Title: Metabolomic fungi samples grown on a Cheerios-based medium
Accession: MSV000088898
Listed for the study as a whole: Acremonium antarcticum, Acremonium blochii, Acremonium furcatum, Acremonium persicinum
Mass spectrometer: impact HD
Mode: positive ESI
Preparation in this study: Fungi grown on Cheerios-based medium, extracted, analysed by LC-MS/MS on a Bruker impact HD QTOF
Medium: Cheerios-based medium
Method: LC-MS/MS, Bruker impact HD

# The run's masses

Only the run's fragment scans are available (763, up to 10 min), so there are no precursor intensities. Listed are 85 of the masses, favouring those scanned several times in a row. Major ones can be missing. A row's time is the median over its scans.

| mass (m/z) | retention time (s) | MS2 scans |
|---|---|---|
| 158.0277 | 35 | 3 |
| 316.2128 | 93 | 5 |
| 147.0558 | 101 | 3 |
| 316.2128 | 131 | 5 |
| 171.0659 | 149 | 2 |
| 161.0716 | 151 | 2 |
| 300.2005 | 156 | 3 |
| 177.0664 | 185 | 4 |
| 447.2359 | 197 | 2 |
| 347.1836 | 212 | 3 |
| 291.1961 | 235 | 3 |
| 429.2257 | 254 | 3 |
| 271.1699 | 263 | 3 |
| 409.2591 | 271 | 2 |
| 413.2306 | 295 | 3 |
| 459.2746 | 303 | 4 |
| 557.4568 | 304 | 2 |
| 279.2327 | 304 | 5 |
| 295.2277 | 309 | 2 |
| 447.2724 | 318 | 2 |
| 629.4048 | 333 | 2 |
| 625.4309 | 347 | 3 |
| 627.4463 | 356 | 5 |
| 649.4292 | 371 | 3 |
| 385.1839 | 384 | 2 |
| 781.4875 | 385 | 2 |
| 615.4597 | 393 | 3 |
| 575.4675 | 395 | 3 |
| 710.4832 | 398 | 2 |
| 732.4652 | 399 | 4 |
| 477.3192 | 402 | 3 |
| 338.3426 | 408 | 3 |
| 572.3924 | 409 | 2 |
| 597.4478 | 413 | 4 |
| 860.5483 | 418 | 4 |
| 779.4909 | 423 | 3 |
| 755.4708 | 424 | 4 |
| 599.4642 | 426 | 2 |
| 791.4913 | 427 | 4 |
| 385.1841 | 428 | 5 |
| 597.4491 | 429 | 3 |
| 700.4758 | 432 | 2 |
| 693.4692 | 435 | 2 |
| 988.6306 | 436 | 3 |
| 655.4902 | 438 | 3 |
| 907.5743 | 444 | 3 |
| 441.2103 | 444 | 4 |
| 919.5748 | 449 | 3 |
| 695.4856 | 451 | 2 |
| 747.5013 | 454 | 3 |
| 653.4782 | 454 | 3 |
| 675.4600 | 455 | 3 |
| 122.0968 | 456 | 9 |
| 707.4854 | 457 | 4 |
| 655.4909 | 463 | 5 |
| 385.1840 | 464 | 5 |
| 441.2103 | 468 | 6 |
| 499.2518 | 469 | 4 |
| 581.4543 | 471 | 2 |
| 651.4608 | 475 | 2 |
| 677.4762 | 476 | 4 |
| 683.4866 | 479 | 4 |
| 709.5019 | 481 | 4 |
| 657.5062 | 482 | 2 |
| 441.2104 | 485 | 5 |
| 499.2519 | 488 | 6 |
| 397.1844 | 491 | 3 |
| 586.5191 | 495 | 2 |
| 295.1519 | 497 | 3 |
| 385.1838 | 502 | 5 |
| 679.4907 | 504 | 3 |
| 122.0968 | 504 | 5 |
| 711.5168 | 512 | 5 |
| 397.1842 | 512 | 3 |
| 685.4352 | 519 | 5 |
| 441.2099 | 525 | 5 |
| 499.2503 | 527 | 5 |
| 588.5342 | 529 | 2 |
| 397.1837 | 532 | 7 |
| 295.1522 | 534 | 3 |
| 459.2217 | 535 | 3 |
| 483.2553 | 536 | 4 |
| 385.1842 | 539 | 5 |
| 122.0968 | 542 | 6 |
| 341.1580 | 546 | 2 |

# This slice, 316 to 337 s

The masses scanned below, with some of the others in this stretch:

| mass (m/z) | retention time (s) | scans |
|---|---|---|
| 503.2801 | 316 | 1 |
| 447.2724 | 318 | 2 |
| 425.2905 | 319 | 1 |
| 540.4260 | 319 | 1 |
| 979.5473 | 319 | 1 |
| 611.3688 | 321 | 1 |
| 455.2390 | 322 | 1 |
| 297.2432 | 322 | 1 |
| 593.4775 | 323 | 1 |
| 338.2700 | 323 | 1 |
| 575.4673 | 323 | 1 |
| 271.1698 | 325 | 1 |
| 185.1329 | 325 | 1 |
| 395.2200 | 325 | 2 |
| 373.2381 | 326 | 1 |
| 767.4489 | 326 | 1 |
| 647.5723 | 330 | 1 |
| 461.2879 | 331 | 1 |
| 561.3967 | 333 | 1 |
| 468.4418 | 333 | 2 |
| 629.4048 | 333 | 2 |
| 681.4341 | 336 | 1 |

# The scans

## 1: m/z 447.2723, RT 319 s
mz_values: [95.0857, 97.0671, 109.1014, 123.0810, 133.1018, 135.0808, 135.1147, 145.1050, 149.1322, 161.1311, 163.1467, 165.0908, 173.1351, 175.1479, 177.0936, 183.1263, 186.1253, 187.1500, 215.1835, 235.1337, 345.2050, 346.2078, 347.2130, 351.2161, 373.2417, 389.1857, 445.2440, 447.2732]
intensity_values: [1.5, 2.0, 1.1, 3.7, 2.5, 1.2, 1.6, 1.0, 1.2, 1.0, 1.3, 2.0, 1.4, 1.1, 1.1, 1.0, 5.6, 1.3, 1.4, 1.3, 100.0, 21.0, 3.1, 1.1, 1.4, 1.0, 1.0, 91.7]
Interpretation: Tentative composition C24H40NaO6+.
Annotated peaks: 345.2050 C19H30NaO4+ (C5H10O2 lost); 447.2732 C24H40NaO6+ (precursor)
Ranked candidates for C24H40O6 [M+Na]+: CCC(C)C(=O)OC1CC(C)CC2C=CC(C)C(CCC(O)CC(O)CC(=O)O)C21: 16%; CCC(C)C(=O)OC1CCCC2C=CC(C)C(CCC(O)CC(O)CC(=O)OC)C21: 8%; CCC(C)C(=O)OC1CC(C)CC2C=CCC(CCC(O)CC(O)CC(=O)OC)C21: 4%; none of these: 72%

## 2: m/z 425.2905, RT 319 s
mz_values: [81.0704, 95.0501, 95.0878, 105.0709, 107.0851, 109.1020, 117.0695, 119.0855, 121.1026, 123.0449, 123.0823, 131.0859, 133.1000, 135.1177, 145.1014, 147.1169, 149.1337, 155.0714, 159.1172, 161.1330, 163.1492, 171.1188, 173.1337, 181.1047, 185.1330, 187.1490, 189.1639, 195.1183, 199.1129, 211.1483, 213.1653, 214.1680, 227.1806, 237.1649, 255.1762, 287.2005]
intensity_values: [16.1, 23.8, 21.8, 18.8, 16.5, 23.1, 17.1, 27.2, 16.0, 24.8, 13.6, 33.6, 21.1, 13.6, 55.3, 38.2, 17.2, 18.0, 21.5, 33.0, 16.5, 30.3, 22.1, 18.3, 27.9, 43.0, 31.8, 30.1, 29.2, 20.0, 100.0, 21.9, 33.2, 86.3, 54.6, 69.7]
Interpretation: C24H41O6+; most likely C24H40O6 as [M+H]+. No structure assigned. Likely class: Fatty Acyls.
Annotated peaks: 81.0704 C6H9+; 95.0501 C6H7O+; 105.0709 C8H9+; 107.0851 C8H11+; 109.1020 C8H13+; 117.0695 C9H9+; 119.0855 C9H11+; 131.0859 C10H11+; 135.1177 C10H15+; 145.1014 C11H13+; 147.1169 C11H15+; 149.1337 C11H17+; 155.0714 C8H11O3+; 159.1172 C12H15+; 161.1330 C12H17+; 163.1492 C12H19+; 173.1337 C13H17+; 185.1330 C14H17+; 187.1490 C14H19+; 189.1639 C14H21+; 195.1183 C15H15+; 199.1129 C14H15O+; 211.1483 C16H19+; 213.1653 C16H21+; 227.1806 C17H23+
Ranked candidates for C24H40O6 [M+H]+: CCC(C)C(=O)OC1CCCC2C=CC(C)C(CCC(O)CC(O)CC(=O)OC)C21: 38%; CCC(C)C(=O)OC1CC(C)CC2C=CCC(CCC(O)CC(O)CC(=O)OC)C21: 9%; none of these: 53%

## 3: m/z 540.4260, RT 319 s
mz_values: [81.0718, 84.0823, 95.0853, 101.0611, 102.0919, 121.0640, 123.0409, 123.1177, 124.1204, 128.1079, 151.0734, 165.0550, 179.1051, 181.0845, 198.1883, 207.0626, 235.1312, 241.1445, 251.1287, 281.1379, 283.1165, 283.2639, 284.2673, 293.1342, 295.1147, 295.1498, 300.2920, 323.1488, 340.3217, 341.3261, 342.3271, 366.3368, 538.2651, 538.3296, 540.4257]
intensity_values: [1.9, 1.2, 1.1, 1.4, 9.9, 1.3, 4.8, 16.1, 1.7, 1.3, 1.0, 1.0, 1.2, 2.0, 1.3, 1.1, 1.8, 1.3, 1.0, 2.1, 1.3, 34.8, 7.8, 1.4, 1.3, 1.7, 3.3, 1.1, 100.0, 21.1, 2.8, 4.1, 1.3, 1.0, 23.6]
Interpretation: C31H58NO6+; most likely C31H57NO6 as [M+H]+. No structure assigned. Likely class: Fatty Acyls.
Annotated peaks: 102.0919 C5H12NO+; 123.1177 C9H15+; 283.2639 C18H35O2+; 340.3217 C21H42NO2+; 366.3368 C23H44NO2+ (C8H14O4 lost); 540.4257 C31H58NO6+ (precursor)
Ranked candidates for C31H57NO6 [M+H]+: CCCCCCCCCCCCCCCC(=O)OCCN1C(C)(C)CC(OC(=O)CCC(=O)O)CC1(C)C (in silico): 23%; none of these: 77%

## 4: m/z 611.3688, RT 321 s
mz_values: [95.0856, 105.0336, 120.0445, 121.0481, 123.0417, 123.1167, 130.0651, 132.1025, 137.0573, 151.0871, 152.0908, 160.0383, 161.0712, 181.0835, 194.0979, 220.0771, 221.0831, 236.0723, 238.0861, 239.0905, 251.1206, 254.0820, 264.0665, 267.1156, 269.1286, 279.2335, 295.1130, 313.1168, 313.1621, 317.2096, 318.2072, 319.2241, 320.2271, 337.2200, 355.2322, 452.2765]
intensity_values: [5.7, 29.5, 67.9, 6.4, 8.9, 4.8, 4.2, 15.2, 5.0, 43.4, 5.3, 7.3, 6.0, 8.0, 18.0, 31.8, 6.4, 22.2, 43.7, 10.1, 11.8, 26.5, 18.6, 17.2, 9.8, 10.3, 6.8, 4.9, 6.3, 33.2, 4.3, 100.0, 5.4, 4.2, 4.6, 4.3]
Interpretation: Fragments with one fitting formula: 151.0871 C8H11N2O+, 132.1025 C6H14NO2+, 95.0856 C7H11+.

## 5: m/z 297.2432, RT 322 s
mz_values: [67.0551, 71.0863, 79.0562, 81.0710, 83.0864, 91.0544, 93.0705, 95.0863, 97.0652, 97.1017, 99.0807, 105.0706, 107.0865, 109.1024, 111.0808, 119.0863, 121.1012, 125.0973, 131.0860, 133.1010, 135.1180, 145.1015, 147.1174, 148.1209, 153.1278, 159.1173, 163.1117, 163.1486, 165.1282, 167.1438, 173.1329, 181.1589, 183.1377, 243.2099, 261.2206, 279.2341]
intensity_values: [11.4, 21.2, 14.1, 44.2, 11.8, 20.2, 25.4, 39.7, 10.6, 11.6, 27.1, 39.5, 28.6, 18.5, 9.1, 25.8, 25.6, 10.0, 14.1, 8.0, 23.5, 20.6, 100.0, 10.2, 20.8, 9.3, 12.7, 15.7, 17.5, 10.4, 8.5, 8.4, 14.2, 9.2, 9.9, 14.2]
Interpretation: Ion formula C18H33O3+; adduct and structure open.
Annotated peaks: 67.0551 C5H7+; 71.0863 C5H11+; 81.0710 C6H9+; 83.0864 C6H11+; 91.0544 C7H7+; 93.0705 C7H9+; 95.0863 C7H11+; 97.0652 C6H9O+; 97.1017 C7H13+; 99.0807 C6H11O+ (C12H22O2 lost); 105.0706 C8H9+; 107.0865 C8H11+ (C10H22O3 lost); 109.1024 C8H13+ (C10H20O3 lost); 111.0808 C7H11O+ (C11H22O2 lost); 119.0863 C9H11+; 121.1012 C9H13+ (C9H20O3 lost); 125.0973 C8H13O+ (C10H20O2 lost); 131.0860 C10H11+; 133.1010 C10H13+; 135.1180 C10H15+ (C8H18O3 lost); 145.1015 C11H13+; 147.1174 C11H15+; 153.1278 C10H17O+ (C8H16O2 lost); 159.1173 C12H15+; 163.1117 C11H15O+; 163.1486 C12H19+ (C6H14O3 lost); 165.1282 C11H17O+ (C7H16O2 lost); 167.1438 C11H19O+ (C7H14O2 lost); 181.1589 C12H21O+ (C6H12O2 lost); 183.1377 C11H19O2+ (C7H14O lost)

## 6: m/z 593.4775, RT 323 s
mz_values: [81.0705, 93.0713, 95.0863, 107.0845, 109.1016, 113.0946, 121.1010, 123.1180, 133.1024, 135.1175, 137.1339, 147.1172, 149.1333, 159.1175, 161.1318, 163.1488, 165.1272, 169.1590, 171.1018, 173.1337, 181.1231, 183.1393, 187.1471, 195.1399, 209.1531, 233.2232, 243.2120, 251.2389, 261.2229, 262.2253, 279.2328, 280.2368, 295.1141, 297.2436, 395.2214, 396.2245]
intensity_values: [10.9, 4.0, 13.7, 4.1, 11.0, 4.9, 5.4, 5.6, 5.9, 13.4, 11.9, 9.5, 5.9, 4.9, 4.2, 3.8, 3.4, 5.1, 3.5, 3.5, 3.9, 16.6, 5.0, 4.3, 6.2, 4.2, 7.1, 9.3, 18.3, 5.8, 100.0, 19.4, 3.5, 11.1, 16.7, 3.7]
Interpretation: Ion formula C36H65O6+; adduct and structure open. Likely class: Fatty Acyls.
Annotated peaks: 81.0705 C6H9+; 95.0863 C7H11+; 109.1016 C8H13+; 121.1010 C9H13+; 123.1180 C9H15+; 133.1024 C10H13+; 135.1175 C10H15+; 137.1339 C10H17+; 147.1172 C11H15+; 149.1333 C11H17+; 159.1175 C12H15+; 169.1590 C11H21O+; 183.1393 C11H19O2+; 243.2120 C18H27+; 261.2229 C18H29O+; 279.2328 C18H31O2+; 297.2436 C18H33O3+

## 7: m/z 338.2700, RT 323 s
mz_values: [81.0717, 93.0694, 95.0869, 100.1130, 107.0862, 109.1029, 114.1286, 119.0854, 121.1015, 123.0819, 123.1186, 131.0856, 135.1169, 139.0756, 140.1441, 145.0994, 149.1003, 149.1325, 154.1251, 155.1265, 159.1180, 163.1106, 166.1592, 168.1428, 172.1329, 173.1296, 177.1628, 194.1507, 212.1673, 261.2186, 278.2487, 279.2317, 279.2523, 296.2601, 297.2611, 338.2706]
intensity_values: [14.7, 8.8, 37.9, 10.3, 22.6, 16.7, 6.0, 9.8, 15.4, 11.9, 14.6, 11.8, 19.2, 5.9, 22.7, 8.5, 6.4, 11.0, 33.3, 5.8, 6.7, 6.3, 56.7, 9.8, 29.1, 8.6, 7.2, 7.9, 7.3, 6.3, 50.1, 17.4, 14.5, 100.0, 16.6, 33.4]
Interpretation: Ion formula C20H36NO3+; adduct and structure open.
Annotated peaks: 93.0694 C7H9+; 100.1130 C6H14N+; 107.0862 C8H11+; 114.1286 C7H16N+; 119.0854 C9H11+; 121.1015 C9H13+; 123.0819 C8H11O+; 131.0856 C10H11+; 135.1169 C10H15+; 139.0756 C8H11O2+ (C12H25NO lost); 140.1441 C9H18N+ (C11H18O3 lost); 149.1325 C11H17+ (C9H19NO3 lost); 159.1180 C12H15+; 166.1592 C11H20N+ (C9H16O3 lost); 172.1329 C9H18NO2+ (C11H18O lost); 278.2487 C18H32NO+ (C2H4O2 lost); 279.2317 C18H31O2+ (C2H5NO lost); 296.2601 C18H34NO2+ (C2H2O lost); 338.2706 C20H36NO3+ (precursor)
Ranked candidates for C20H35NO3 [M+H]+: 2-acetamidooctadeca-9,12-dienoic acid, CCCCCC=CCC=CCCCCCCC(NC(C)=O)C(=O)O: 26%; none of these: 74%

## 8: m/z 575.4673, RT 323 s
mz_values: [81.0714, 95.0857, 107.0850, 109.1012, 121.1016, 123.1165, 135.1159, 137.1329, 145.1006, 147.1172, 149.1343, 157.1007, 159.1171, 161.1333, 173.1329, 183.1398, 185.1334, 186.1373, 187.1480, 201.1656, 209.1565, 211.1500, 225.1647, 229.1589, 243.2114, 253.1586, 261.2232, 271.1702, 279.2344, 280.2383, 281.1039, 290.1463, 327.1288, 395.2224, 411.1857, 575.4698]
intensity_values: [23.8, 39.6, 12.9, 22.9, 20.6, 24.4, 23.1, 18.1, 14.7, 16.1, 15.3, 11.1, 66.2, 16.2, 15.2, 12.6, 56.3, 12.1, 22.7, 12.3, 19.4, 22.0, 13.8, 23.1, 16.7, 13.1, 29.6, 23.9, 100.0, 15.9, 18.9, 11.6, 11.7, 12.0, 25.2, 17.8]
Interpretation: Tentative composition C36H63O5+. Another ion of the same compound would help confirm this.
Annotated peaks: 95.0857 C7H11+; 107.0850 C8H11+; 109.1012 C8H13+; 121.1016 C9H13+; 123.1165 C9H15+; 137.1329 C10H17+; 147.1172 C11H15+; 159.1171 C12H15+; 161.1333 C12H17+; 173.1329 C13H17+; 185.1334 C14H17+; 187.1480 C14H19+; 225.1647 C17H21+; 229.1589 C16H21O+; 243.2114 C18H27+; 253.1586 C18H21O+; 261.2232 C18H29O+; 271.1702 C18H23O2+; 575.4698 C36H63O5+ (precursor)

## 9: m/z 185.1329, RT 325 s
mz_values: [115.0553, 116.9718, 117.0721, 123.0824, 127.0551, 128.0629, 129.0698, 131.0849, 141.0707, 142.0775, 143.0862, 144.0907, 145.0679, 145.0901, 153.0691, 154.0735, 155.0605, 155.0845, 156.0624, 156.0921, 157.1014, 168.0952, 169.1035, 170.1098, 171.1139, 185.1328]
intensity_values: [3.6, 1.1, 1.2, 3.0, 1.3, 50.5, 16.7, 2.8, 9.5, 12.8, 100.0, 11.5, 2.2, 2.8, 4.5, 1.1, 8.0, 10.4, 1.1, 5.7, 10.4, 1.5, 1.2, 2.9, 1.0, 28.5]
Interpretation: Ion formula C14H17+; adduct and structure open.
Annotated peaks: 128.0629 C10H8+•; 129.0698 C10H9+ (C4H8 lost); 141.0707 C11H9+ (C3H8 lost); 142.0775 C11H10+•; 143.0862 C11H11+ (C3H6 lost); 157.1014 C12H13+ (C2H4 lost); 185.1328 C14H17+ (precursor)

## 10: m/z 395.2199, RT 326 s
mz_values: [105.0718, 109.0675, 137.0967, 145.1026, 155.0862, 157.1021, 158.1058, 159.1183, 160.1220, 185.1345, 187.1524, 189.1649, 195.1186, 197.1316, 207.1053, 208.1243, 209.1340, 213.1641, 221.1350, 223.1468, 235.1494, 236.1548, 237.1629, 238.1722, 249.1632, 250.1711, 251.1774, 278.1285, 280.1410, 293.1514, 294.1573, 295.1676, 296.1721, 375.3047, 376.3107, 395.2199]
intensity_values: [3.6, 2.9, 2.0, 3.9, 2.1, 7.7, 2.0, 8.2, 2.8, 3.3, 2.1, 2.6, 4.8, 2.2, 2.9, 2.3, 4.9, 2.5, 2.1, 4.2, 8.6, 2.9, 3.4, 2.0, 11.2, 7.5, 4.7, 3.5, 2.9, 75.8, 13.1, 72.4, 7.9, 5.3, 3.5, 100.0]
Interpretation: Tentative composition C23H32NaO4+.
Annotated peaks: 145.1026 C11H13+; 157.1021 C12H13+; 159.1183 C12H15+; 209.1340 C16H17+ (C7H15NaO4 lost); 235.1494 C18H19+; 293.1514 C18H22NaO2+ (C5H10O2 lost); 295.1676 C18H24NaO2+ (C5H8O2 lost); 395.2199 C23H32NaO4+ (precursor)

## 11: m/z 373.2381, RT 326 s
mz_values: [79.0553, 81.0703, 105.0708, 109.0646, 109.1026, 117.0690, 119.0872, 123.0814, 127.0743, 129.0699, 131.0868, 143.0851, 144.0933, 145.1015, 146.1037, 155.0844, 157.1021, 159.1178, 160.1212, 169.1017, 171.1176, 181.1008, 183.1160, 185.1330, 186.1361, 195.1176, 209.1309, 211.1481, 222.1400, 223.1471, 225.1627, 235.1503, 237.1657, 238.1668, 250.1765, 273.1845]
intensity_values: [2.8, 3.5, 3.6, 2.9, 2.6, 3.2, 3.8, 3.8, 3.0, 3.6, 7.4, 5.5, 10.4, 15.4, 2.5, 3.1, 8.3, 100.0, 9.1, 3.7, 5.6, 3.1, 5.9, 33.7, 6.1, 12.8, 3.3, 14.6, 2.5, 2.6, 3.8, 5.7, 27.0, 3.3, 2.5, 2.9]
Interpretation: C23H33O4+; most likely C23H32O4 as [M+H]+. No structure assigned.
Annotated peaks: 131.0868 C10H11+; 143.0851 C11H11+; 144.0933 C11H12+•; 145.1015 C11H13+; 157.1021 C12H13+; 159.1178 C12H15+; 171.1176 C13H15+; 185.1330 C14H17+ (C9H16O4 lost); 195.1176 C15H15+ (C8H18O4 lost); 211.1481 C16H19+ (C7H14O4 lost)
Ranked candidates: CCC(C)C(=O)OC1CCC=C2C=CC(C)C(CCC3CC=CC(=O)O3)C21 as [M+H]+: 17%; Mevastatin, CCC(C)C(=O)OC1CCC=C2C=CC(C)C(CCC3CC(O)CC(=O)O3)C21 as [M+H-H2O]+: 11%; CCC(C)C(=O)OC1CC(C)C=C2C=CC(C)C(CC3CC(O)CC(=O)O3)C21 as [M+H-H2O]+: 3%; CCC(C)C(=O)OC1CC(C)C=C2C=CCC(CCC3CC(O)CC(=O)O3)C21 as [M+H-H2O]+: 3%; none of these: 66%

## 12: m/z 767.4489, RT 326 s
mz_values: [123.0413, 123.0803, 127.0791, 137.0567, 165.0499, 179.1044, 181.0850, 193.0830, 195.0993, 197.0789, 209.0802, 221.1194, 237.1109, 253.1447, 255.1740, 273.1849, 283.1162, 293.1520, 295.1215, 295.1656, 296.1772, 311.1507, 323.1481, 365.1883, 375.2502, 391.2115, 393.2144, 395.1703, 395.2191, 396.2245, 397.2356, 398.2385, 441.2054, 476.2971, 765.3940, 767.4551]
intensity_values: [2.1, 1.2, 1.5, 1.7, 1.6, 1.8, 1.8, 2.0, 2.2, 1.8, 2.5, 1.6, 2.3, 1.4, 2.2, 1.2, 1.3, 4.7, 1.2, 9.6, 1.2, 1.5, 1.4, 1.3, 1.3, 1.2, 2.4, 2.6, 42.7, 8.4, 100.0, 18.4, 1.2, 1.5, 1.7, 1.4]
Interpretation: Appears at about the same time as scan 11, and the two masses fit one molecule, C23H32O4, as [M+H]+ there and [2M+Na]+ here. So this ion is probably C46H64NaO8+.
Annotated peaks: 293.1520 C18H22NaO2+; 395.2191 C23H32NaO4+; 397.2356 C23H34NaO4+; 767.4551 C46H64NaO8+ (precursor)

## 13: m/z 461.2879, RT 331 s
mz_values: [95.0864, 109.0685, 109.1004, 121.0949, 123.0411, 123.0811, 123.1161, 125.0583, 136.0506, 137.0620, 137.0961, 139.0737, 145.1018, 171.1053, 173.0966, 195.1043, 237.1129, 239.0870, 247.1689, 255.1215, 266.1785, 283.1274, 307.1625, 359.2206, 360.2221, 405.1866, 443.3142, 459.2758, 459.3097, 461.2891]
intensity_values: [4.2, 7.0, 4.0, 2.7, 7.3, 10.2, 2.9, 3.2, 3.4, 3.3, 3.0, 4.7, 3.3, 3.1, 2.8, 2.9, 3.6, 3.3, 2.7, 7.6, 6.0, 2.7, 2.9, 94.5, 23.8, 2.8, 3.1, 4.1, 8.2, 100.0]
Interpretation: Tentative composition C25H42NaO6+.
Annotated peaks: 95.0864 C7H11+; 123.0811 C8H11O+; 139.0737 C6H12NaO2+; 255.1215 C11H20NaO5+; 359.2206 C20H32NaO4+ (C5H10O2 lost); 461.2891 C25H42NaO6+ (precursor)

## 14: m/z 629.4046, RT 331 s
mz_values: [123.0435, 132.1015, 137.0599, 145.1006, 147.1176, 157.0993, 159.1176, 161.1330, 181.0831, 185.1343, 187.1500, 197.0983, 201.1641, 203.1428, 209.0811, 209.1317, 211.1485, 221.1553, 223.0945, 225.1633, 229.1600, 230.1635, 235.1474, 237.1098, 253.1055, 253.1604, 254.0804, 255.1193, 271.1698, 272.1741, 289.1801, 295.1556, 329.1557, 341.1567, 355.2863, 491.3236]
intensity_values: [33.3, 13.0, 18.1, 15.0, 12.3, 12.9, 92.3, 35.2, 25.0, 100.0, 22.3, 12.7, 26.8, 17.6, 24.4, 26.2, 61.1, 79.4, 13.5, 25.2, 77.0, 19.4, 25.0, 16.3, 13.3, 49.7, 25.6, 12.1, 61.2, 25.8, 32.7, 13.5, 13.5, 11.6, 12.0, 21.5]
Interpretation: Fragments with one fitting formula: 161.1330 C12H17+, 159.1176 C12H15+, 147.1176 C11H15+.

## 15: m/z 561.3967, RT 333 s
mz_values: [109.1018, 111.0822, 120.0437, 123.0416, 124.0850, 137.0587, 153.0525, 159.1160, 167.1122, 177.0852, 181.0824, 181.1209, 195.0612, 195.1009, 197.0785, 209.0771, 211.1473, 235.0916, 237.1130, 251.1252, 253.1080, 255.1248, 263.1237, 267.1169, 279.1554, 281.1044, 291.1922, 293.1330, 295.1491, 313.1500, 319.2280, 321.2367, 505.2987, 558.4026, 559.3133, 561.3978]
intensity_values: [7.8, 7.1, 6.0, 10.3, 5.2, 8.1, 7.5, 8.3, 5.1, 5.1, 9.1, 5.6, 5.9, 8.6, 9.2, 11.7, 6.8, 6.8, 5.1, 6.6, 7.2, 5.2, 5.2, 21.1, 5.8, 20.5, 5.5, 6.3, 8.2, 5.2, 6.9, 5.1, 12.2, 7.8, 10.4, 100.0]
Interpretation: Fragments with one fitting formula: 109.1018 C8H13+.

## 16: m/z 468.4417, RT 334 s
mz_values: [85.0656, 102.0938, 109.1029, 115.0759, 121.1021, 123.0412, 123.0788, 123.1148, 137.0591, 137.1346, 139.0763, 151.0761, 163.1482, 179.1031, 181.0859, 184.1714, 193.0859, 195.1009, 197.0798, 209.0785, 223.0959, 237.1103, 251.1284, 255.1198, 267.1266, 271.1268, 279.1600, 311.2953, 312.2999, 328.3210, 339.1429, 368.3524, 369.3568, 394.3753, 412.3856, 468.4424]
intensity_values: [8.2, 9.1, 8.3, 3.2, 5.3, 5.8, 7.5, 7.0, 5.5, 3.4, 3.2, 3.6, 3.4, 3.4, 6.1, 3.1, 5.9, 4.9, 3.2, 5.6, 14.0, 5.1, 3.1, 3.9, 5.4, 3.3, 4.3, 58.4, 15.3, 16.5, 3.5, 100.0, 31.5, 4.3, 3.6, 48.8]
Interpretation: Ion formula C29H58NO3+; adduct and structure open. This scan alone may not settle the call.
Annotated peaks: 85.0656 C5H9O+; 121.1021 C9H13+; 311.2953 C20H39O2+ (C9H19NO lost); 328.3210 C20H42NO2+ (C9H16O lost); 368.3524 C23H46NO2+ (C6H12O lost); 468.4424 C29H58NO3+ (precursor)
Ranked candidates for C29H57NO3 [M+H]+: CCCCCCCCCCCCCCCCCC(=O)OCCN1C(C)(C)CC(O)CC1(C)C: 11%; none of these: 89%

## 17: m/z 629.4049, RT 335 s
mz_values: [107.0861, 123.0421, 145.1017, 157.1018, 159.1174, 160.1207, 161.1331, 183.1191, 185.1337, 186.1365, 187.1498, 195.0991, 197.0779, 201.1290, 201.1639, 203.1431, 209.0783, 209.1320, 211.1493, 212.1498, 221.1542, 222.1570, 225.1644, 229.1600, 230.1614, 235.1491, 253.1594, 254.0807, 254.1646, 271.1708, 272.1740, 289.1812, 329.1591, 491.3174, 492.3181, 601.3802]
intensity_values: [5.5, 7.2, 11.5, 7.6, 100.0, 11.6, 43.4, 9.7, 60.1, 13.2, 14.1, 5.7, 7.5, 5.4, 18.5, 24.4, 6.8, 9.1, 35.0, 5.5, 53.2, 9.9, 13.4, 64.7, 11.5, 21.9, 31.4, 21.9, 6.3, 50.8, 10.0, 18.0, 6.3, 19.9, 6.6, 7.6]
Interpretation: Fragments with one fitting formula: 161.1331 C12H17+, 159.1174 C12H15+, 157.1018 C12H13+, 145.1017 C11H13+, 107.0861 C8H11+.

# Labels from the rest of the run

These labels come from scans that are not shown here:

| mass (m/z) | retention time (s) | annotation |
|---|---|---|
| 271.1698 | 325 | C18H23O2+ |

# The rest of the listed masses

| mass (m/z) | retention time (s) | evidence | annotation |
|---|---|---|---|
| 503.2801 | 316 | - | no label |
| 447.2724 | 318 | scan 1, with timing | probably [M+Na]+ of the molecule that gives 425.2905 (C24H40O6) |
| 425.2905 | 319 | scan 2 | probably C24H40O6 [M+H]+ |
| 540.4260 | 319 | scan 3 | probably C31H57NO6 [M+H]+ |
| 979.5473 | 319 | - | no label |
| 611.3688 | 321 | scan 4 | no label |
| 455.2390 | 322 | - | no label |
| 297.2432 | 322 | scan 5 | C18H33O3+ |
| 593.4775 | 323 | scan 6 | C36H65O6+ |
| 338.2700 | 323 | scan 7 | C20H36NO3+ |
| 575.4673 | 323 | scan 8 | tentatively C36H63O5+ |
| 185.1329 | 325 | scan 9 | C14H17+ |
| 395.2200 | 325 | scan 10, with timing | probably [M+Na]+ of the molecule that gives 373.2381 (C23H32O4) |
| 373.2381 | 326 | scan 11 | probably C23H32O4 [M+H]+ |
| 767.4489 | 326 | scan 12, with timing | probably [2M+Na]+ of the molecule that gives 373.2381 (C23H32O4) |
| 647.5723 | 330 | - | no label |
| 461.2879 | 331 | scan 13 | tentatively C25H42NaO6+ |
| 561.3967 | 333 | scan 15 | no label |
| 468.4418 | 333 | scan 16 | probably C29H58NO3+ |
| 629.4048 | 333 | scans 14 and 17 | no label |
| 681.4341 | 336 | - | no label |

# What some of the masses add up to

- At 319 s, 2 masses probably come from one molecule, C24H40O6: 425.2905 [M+H]+ and 447.2724 [M+Na]+.
- At 326 s, 3 masses probably come from one molecule, C23H32O4: 373.2381 [M+H]+, 395.2200 [M+Na]+ and 767.4489 [2M+Na]+.